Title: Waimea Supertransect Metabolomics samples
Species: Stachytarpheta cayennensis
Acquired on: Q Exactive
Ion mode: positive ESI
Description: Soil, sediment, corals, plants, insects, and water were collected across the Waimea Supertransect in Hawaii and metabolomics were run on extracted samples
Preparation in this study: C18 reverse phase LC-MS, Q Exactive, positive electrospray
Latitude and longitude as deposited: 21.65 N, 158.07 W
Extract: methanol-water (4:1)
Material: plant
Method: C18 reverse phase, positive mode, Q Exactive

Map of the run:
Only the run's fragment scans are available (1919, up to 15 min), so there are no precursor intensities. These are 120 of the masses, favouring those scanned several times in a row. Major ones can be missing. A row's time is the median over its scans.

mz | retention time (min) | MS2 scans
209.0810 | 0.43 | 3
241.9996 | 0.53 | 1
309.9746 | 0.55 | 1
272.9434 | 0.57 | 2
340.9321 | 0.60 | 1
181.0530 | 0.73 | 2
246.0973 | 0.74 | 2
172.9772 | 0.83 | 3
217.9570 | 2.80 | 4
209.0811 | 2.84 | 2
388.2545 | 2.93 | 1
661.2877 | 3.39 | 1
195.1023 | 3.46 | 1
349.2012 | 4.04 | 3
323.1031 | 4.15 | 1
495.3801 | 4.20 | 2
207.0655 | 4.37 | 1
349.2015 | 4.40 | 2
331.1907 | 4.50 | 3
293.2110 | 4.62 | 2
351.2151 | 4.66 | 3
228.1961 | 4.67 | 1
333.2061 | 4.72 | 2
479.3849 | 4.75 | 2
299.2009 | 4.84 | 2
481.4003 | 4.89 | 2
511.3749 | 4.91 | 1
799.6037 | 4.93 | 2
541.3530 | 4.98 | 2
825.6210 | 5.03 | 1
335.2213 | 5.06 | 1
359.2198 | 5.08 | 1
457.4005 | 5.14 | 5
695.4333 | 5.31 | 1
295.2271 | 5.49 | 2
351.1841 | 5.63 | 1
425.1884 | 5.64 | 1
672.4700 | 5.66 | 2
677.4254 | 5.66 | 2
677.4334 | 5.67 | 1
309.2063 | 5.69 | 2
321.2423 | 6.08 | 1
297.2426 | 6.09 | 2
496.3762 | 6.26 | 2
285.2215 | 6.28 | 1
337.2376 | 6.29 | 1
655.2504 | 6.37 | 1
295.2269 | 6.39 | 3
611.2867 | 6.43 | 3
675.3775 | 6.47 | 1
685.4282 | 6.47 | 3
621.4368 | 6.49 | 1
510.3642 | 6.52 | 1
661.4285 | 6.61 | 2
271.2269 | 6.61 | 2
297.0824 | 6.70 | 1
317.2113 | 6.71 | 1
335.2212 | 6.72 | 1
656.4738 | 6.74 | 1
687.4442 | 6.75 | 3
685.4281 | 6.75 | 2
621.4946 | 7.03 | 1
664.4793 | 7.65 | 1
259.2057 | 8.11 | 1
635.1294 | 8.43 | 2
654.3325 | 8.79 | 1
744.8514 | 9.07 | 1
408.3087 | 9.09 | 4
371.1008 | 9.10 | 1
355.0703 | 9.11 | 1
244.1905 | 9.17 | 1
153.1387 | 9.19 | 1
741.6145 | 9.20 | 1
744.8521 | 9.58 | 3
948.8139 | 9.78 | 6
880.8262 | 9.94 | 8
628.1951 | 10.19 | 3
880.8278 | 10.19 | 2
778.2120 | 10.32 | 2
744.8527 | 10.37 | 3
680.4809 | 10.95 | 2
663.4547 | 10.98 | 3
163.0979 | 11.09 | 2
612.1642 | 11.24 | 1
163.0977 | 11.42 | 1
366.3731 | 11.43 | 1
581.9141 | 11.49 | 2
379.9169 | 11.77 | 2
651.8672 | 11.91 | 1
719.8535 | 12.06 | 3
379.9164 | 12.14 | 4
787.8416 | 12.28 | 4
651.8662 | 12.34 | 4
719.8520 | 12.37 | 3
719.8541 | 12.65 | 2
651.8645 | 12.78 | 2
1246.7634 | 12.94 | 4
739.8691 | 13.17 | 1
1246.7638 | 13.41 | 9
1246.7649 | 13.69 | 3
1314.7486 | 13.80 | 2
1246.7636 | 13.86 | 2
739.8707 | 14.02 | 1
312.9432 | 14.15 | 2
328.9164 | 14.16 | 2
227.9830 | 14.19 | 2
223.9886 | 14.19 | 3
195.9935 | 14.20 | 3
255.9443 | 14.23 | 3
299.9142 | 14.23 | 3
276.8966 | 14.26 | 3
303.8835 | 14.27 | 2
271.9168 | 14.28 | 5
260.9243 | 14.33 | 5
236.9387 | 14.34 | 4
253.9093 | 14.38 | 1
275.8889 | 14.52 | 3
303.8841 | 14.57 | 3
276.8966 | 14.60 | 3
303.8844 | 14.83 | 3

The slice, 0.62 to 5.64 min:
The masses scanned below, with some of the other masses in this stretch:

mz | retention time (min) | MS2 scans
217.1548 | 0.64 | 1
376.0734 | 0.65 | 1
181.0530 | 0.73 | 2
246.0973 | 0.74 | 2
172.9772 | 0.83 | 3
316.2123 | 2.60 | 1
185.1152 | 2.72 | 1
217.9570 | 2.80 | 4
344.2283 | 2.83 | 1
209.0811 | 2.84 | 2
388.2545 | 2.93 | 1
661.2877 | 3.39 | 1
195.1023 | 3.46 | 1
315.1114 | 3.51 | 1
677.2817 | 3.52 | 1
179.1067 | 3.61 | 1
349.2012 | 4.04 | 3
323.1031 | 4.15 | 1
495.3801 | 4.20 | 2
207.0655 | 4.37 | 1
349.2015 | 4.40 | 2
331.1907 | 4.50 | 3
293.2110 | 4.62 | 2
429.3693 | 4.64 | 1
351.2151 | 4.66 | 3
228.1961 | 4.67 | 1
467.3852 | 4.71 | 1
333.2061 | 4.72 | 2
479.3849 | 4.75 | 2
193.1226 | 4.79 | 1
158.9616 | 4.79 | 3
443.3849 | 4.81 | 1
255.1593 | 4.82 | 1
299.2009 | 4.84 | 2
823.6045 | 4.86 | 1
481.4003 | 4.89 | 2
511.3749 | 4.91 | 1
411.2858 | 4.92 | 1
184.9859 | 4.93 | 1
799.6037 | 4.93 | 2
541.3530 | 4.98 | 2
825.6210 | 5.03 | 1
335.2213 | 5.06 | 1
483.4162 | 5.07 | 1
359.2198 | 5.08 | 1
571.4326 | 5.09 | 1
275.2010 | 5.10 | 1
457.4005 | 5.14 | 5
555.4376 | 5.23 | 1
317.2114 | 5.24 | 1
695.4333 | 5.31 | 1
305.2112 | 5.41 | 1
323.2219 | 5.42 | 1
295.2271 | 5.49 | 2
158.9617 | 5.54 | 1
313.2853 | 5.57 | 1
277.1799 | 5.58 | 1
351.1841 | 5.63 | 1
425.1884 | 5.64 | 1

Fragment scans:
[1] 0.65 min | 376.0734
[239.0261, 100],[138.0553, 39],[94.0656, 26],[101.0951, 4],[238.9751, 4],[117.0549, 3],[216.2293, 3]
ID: No annotation.

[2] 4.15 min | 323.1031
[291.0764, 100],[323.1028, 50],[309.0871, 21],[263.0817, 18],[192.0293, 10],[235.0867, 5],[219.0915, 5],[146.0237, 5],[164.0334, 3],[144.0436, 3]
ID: Likely formula C18H14N2O4 ([M+H]+, ion C18H15N2O4+). Confidence 0.76.
Peak assignments: 192.0293: C9H6NO4+ | 219.0915: C15H11N2+ | 235.0867: C15H11N2O+ | 263.0817: C16H11N2O2+ | 291.0764: C17H11N2O3+ | 309.0871: C17H13N2O4+ | 323.1028: C18H15N2O4+ precursor

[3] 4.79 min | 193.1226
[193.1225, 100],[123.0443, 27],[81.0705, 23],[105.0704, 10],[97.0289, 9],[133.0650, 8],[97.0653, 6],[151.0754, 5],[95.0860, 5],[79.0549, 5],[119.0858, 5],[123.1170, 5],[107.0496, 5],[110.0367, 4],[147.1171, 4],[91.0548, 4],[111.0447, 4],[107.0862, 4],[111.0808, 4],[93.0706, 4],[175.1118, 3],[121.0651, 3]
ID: Likely formula C12H16O2 ([M+H]+, ion C12H17O2+). Confidence 0.83.
Peak assignments: 79.0549: C6H7+ | 81.0705: C6H9+ | 91.0548: C7H7+ | 93.0706: C7H9+ | 95.0860: C7H11+ | 97.0289: C5H5O2+ | 97.0653: C6H9O+ | 105.0704: C8H9+ | 107.0496: C7H7O+ | 107.0862: C8H11+ | 110.0367: C6H6O2+• | 111.0447: C6H7O2+ | 111.0808: C7H11O+ | 119.0858: C9H11+ | 121.0651: C8H9O+ | 123.0443: C7H7O2+ | 123.1170: C9H15+ | 133.0650: C9H9O+ | 147.1171: C11H15+ | 151.0754: C9H11O2+ | 175.1118: C12H15O+ | 193.1225: C12H17O2+ precursor

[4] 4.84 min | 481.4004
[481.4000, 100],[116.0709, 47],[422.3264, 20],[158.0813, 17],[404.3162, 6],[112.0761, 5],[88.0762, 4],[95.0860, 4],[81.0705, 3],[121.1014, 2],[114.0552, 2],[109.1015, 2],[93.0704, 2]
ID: Tentative composition C28H53N2O4+. Confidence 0.77.
Peak assignments: 81.0705: C6H9+ | 88.0762: C4H10NO+ | 95.0860: C7H11+ | 112.0761: C6H10NO+ | 116.0709: C5H10NO2+ | 121.1014: C9H13+ | 158.0813: C7H12NO3+ | 404.3162: C25H42NO3+ | 422.3264: C25H44NO4+ | 481.4000: C28H53N2O4+ precursor

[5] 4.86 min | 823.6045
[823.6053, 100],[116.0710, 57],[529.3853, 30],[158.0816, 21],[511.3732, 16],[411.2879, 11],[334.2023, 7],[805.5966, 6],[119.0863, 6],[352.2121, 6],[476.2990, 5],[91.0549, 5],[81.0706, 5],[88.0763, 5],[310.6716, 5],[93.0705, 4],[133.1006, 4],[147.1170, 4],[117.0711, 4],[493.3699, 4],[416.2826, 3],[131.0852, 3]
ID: Neutral losses: H2O to 805.5966.

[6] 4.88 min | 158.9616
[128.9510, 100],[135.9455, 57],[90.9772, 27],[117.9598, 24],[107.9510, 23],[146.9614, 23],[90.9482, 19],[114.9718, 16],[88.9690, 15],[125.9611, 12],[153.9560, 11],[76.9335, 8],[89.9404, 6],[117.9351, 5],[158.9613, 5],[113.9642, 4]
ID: Reads as salt cluster ion. Confidence 0.80.

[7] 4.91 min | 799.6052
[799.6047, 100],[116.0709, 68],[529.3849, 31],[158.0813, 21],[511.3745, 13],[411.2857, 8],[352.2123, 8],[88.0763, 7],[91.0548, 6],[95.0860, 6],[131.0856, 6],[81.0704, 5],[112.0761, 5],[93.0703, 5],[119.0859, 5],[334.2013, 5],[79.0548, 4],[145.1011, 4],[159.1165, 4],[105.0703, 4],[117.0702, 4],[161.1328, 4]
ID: No confident match or formula.

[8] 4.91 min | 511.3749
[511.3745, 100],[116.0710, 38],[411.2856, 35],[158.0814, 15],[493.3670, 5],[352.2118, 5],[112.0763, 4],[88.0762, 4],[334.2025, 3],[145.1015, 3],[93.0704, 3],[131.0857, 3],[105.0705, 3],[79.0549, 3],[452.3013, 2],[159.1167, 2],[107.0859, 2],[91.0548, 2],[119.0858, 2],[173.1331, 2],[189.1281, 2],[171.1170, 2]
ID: Tentative composition C28H51N2O6+. Confidence 0.67.
Peak assignments: 79.0549: C6H7+ | 88.0762: C4H10NO+ | 91.0548: C7H7+ | 93.0704: C7H9+ | 105.0705: C8H9+ | 107.0859: C8H11+ | 112.0763: C6H10NO+ | 116.0710: C5H10NO2+ | 119.0858: C9H11+ | 131.0857: C10H11+ | 145.1015: C11H13+ | 158.0814: C7H12NO3+ | 159.1167: C12H15+ | 171.1170: C13H15+ | 173.1331: C13H17+ | 189.1281: C13H17O+ | 352.2118: C19H30NO5+ | 411.2856: C22H39N2O5+ | 452.3013: C25H42NO6+ | 493.3670: C28H49N2O5+ | 511.3745: C28H51N2O6+ precursor

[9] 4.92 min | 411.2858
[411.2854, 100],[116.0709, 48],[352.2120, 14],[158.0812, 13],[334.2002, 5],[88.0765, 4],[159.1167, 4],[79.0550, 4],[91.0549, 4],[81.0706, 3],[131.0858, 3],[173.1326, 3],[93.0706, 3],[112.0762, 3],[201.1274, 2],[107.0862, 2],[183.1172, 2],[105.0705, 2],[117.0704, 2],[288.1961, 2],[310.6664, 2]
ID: Candidate ion formulas, none certain: C22H39N2O5+ 0.70. Top candidate: [M+H]+ of C22H38N2O5. Under C22H39N2O5+: fragments: 352.2120 C19H30NO5+, 201.1274 C14H17O+, 183.1172 C14H15+, 173.1326 C13H17+, 159.1167 C12H15+, 158.0812 C7H12NO3+, 131.0858 C10H11+, 117.0704 C9H9+, 116.0709 C5H10NO2+, 112.0762 C6H10NO+, 107.0862 C8H11+, 105.0705 C8H9+, 93.0706 C7H9+, 91.0549 C7H7+, 88.0765 C4H10NO+, 81.0706 C6H9+, 79.0550 C6H7+. Neutral losses: C3H9N to 352.2120.

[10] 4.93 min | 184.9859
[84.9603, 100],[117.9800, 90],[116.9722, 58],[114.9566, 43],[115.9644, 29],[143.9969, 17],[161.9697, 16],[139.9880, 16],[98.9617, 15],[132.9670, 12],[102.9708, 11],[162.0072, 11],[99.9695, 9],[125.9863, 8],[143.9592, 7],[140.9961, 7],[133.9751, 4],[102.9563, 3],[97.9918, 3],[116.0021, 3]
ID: Reads as inorganic or metal-containing ion. Confidence 0.80.

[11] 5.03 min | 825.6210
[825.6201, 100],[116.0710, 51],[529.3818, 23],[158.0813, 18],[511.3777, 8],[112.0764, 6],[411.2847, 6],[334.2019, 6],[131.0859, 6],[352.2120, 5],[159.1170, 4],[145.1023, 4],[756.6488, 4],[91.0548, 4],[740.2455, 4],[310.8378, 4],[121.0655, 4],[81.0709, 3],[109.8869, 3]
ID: No confident match or formula.

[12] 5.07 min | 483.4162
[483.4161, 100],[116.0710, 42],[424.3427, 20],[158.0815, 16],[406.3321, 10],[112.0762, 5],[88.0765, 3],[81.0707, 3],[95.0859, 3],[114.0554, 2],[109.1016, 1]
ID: Tentative composition C28H55N2O4+. Confidence 0.70. Likely class: Carboxylic acids and derivatives.
Peak assignments: 81.0707: C6H9+ | 88.0765: C4H10NO+ | 95.0859: C7H11+ | 112.0762: C6H10NO+ | 116.0710: C5H10NO2+ | 158.0815: C7H12NO3+ | 406.3321: C25H44NO3+ | 424.3427: C25H46NO4+ | 483.4161: C28H55N2O4+ precursor

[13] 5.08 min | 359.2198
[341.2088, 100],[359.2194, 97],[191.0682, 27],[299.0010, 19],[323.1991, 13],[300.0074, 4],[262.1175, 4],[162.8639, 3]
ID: The ion is C20H32NaO4+. Confidence 0.94.
Peak assignments: 191.0682: C9H12NaO3+ | 341.2088: C20H30NaO3+ | 359.2194: C20H32NaO4+ precursor

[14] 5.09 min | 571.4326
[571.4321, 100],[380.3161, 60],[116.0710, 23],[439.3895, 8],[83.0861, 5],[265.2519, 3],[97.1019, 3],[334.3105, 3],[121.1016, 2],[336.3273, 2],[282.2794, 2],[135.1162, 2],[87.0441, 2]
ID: Candidate ion formulas, none certain: C31H59N2O7+ 0.29.

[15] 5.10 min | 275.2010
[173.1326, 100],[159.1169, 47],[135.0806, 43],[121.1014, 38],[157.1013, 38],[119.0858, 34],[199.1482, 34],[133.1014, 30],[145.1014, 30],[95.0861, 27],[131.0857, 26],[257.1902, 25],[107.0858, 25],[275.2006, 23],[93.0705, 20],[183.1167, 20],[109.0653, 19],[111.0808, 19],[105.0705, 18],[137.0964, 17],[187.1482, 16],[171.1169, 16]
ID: The ion is C18H27O2+. Confidence 1.00. Likely class: Prenol lipids.
Peak assignments: 93.0705: C7H9+ | 95.0861: C7H11+ | 105.0705: C8H9+ | 107.0858: C8H11+ | 109.0653: C7H9O+ | 111.0808: C7H11O+ | 119.0858: C9H11+ | 121.1014: C9H13+ | 131.0857: C10H11+ | 133.1014: C10H13+ | 135.0806: C9H11O+ | 137.0964: C9H13O+ | 145.1014: C11H13+ | 157.1013: C12H13+ | 159.1169: C12H15+ | 171.1169: C13H15+ | 173.1326: C13H17+ | 187.1482: C14H19+ | 199.1482: C15H19+ | 257.1902: C18H25O+ | 275.2006: C18H27O2+ precursor

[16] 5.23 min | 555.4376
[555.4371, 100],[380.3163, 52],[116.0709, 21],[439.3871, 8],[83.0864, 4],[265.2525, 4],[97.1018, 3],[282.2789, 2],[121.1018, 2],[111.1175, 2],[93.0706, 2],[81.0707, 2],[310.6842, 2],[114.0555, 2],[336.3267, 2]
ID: The ion is C31H59N2O6+. Confidence 0.93. Likely class: Carboxylic acids and derivatives.
Peak assignments: 83.0864: C6H11+ | 97.1018: C7H13+ | 116.0709: C5H10NO2+ | 265.2525: C18H33O+ | 282.2789: C18H36NO+ | 380.3163: C23H42NO3+ | 555.4371: C31H59N2O6+ precursor

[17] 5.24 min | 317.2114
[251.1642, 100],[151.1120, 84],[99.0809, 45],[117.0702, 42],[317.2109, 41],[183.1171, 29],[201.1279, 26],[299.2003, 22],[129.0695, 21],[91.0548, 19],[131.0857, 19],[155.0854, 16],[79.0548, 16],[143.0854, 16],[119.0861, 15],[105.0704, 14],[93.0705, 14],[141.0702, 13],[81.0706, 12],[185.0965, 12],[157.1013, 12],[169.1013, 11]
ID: The ion is C20H29O3+. Confidence 1.00.
Peak assignments: 79.0548: C6H7+ | 81.0706: C6H9+ | 91.0548: C7H7+ | 93.0705: C7H9+ | 99.0809: C6H11O+ | 105.0704: C8H9+ | 117.0702: C9H9+ | 119.0861: C9H11+ | 129.0695: C10H9+ | 131.0857: C10H11+ | 141.0702: C11H9+ | 143.0854: C11H11+ | 151.1120: C10H15O+ | 155.0854: C12H11+ | 157.1013: C12H13+ | 169.1013: C13H13+ | 183.1171: C14H15+ | 185.0965: C13H13O+ | 201.1279: C14H17O+ | 251.1642: C15H23O3+ | 299.2003: C20H27O2+ | 317.2109: C20H29O3+ precursor

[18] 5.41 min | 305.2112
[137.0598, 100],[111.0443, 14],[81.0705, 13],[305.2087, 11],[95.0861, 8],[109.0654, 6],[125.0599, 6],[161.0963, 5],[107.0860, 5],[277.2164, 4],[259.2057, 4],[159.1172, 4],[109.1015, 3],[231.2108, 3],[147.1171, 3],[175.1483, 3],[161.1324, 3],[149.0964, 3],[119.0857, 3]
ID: The ion is C19H29O3+. Confidence 0.98.
Peak assignments: 81.0705: C6H9+ | 95.0861: C7H11+ | 107.0860: C8H11+ | 109.0654: C7H9O+ | 111.0443: C6H7O2+ | 125.0599: C7H9O2+ | 137.0598: C8H9O2+ | 161.0963: C11H13O+ | 277.2164: C18H29O2+ | 305.2087: C19H29O3+ precursor

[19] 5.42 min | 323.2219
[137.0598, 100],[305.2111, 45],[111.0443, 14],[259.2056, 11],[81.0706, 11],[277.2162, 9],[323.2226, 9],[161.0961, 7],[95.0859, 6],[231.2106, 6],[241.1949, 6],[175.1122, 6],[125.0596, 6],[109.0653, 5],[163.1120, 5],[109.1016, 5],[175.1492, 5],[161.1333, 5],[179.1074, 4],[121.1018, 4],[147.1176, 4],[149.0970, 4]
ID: Likely formula C19H30O4 ([M+H]+, ion C19H31O4+). Confidence 0.76.
Peak assignments: 81.0706: C6H9+ | 95.0859: C7H11+ | 109.0653: C7H9O+ | 109.1016: C8H13+ | 111.0443: C6H7O2+ | 121.1018: C9H13+ | 125.0596: C7H9O2+ | 137.0598: C8H9O2+ | 147.1176: C11H15+ | 161.0961: C11H13O+ | 161.1333: C12H17+ | 163.1120: C11H15O+ | 175.1122: C12H15O+ | 175.1492: C13H19+ | 179.1074: C11H15O2+ | 231.2106: C17H27+ | 241.1949: C18H25+ | 259.2056: C18H27O+ | 277.2162: C18H29O2+ | 305.2111: C19H29O3+ | 323.2226: C19H31O4+ precursor

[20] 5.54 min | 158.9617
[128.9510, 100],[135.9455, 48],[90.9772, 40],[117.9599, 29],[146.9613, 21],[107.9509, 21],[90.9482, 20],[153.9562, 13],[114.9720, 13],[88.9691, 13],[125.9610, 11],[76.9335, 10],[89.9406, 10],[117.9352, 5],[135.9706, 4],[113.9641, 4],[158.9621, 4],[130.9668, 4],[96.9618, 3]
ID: Reads as salt cluster ion. Confidence 0.80.

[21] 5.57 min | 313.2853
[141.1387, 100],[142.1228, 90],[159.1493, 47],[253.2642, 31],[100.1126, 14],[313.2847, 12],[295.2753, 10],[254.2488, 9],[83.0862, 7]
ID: Likely formula C18H36N2O2 ([M+H]+, ion C18H37N2O2+). Confidence 0.95.
Peak assignments: 83.0862: C6H11+ | 100.1126: C6H14N+ | 141.1387: C8H17N2+ | 142.1228: C8H16NO+ | 159.1493: C8H19N2O+ | 253.2642: C16H33N2+ | 254.2488: C16H32NO+ | 295.2753: C18H35N2O+ | 313.2847: C18H37N2O2+ precursor
Possible structures for C18H36N2O2 [M+H]+ (probability): CCCCCCCCCC(=O)NCCCCCCNC(C)=O (in silico) 0.10 | not listed 0.90

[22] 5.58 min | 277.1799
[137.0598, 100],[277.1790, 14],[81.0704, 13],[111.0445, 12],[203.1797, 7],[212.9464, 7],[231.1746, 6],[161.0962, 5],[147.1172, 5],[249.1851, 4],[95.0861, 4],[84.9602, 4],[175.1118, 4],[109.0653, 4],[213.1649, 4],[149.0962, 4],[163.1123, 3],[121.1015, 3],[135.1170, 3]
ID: The ion is C17H25O3+. Confidence 1.00.
Peak assignments: 81.0704: C6H9+ | 95.0861: C7H11+ | 111.0445: C6H7O2+ | 137.0598: C8H9O2+ | 147.1172: C11H15+ | 161.0962: C11H13O+ | 175.1118: C12H15O+ | 203.1797: C15H23+ | 231.1746: C16H23O+ | 249.1851: C16H25O2+ | 277.1790: C17H25O3+ precursor

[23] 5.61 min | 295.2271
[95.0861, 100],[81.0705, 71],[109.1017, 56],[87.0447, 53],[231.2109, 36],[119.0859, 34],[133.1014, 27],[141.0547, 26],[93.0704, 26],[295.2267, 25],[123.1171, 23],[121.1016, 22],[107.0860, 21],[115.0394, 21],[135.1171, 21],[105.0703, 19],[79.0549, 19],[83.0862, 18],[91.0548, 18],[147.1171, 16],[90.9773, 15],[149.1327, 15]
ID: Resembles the [M+H-H2O]+ spectrum of FA 18:2 (m/z 263.2369); the precursor differs by +O2. 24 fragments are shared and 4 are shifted. That gives C18H31O3+. The scaffold is a hypothesis.
Peak assignments: 79.0549: C6H7+ | 81.0705: C6H9+ | 83.0862: C6H11+ | 87.0447: C4H7O2+ | 91.0548: C7H7+ | 93.0704: C7H9+ | 95.0861: C7H11+ | 105.0703: C8H9+ | 107.0860: C8H11+ | 109.1017: C8H13+ | 115.0394: C5H7O3+ | 119.0859: C9H11+ | 121.1016: C9H13+ | 123.1171: C9H15+ | 133.1014: C10H13+ | 135.1171: C10H15+ | 141.0547: C7H9O3+ | 147.1171: C11H15+ | 149.1327: C11H17+ | 295.2267: C18H31O3+ precursor

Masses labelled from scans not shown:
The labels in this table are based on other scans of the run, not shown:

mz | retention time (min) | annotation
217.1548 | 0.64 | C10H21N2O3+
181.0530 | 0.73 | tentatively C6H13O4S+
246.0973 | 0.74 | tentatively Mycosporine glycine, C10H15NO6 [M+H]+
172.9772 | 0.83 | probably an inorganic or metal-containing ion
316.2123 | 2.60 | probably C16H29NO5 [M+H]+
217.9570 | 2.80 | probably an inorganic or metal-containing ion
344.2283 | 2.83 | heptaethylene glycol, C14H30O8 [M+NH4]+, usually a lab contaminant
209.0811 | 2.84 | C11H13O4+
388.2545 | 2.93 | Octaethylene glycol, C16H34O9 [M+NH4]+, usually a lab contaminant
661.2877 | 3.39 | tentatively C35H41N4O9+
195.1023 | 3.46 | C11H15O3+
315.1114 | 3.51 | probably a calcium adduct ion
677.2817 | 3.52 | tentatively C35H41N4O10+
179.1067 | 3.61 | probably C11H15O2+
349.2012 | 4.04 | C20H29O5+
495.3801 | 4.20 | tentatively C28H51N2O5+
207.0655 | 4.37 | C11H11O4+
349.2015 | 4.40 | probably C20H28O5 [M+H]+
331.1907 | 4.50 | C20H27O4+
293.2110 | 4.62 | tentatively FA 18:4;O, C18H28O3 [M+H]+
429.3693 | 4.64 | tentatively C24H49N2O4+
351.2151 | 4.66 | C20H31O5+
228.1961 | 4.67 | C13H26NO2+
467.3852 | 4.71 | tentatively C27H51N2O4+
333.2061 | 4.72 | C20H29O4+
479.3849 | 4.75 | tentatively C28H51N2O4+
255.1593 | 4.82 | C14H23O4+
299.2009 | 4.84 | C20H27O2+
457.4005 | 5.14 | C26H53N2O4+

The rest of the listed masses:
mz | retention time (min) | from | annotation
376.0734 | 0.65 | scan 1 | unassigned
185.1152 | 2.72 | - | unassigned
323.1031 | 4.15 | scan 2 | probably C18H14N2O4 [M+H]+
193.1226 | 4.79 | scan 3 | probably C12H16O2 [M+H]+
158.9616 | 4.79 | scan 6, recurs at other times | probably a salt cluster ion (perhaps background, or a peak's tail)
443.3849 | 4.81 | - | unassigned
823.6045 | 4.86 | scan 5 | unassigned
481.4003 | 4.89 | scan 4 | tentatively C28H53N2O4+
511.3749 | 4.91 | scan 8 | tentatively C28H51N2O6+
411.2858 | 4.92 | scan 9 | unassigned
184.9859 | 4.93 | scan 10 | probably an inorganic or metal-containing ion
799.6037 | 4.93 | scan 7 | unassigned
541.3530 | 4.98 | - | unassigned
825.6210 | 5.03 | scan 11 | unassigned
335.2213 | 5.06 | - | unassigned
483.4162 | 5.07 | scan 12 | tentatively C28H55N2O4+
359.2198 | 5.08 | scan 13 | C20H32NaO4+
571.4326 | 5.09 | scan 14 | unassigned
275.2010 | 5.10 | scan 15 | C18H27O2+
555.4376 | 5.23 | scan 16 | C31H59N2O6+
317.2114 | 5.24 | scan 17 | C20H29O3+
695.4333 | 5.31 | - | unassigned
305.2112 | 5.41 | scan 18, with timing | probably [M+H-H2O]+ of the molecule that gives 323.2219 (C19H30O4)
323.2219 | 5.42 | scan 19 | probably C19H30O4 [M+H]+
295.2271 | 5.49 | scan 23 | C18H31O3+
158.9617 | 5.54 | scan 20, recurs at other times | probably a salt cluster ion (perhaps background, or a peak's tail)
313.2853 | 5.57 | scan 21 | probably C18H36N2O2 [M+H]+
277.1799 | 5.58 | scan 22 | C17H25O3+
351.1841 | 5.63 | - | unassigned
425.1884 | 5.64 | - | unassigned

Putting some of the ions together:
- At 5.42 min, 2 masses probably come from one molecule, C19H30O4: 323.2219 [M+H]+ and 305.2112 [M+H-H2O]+.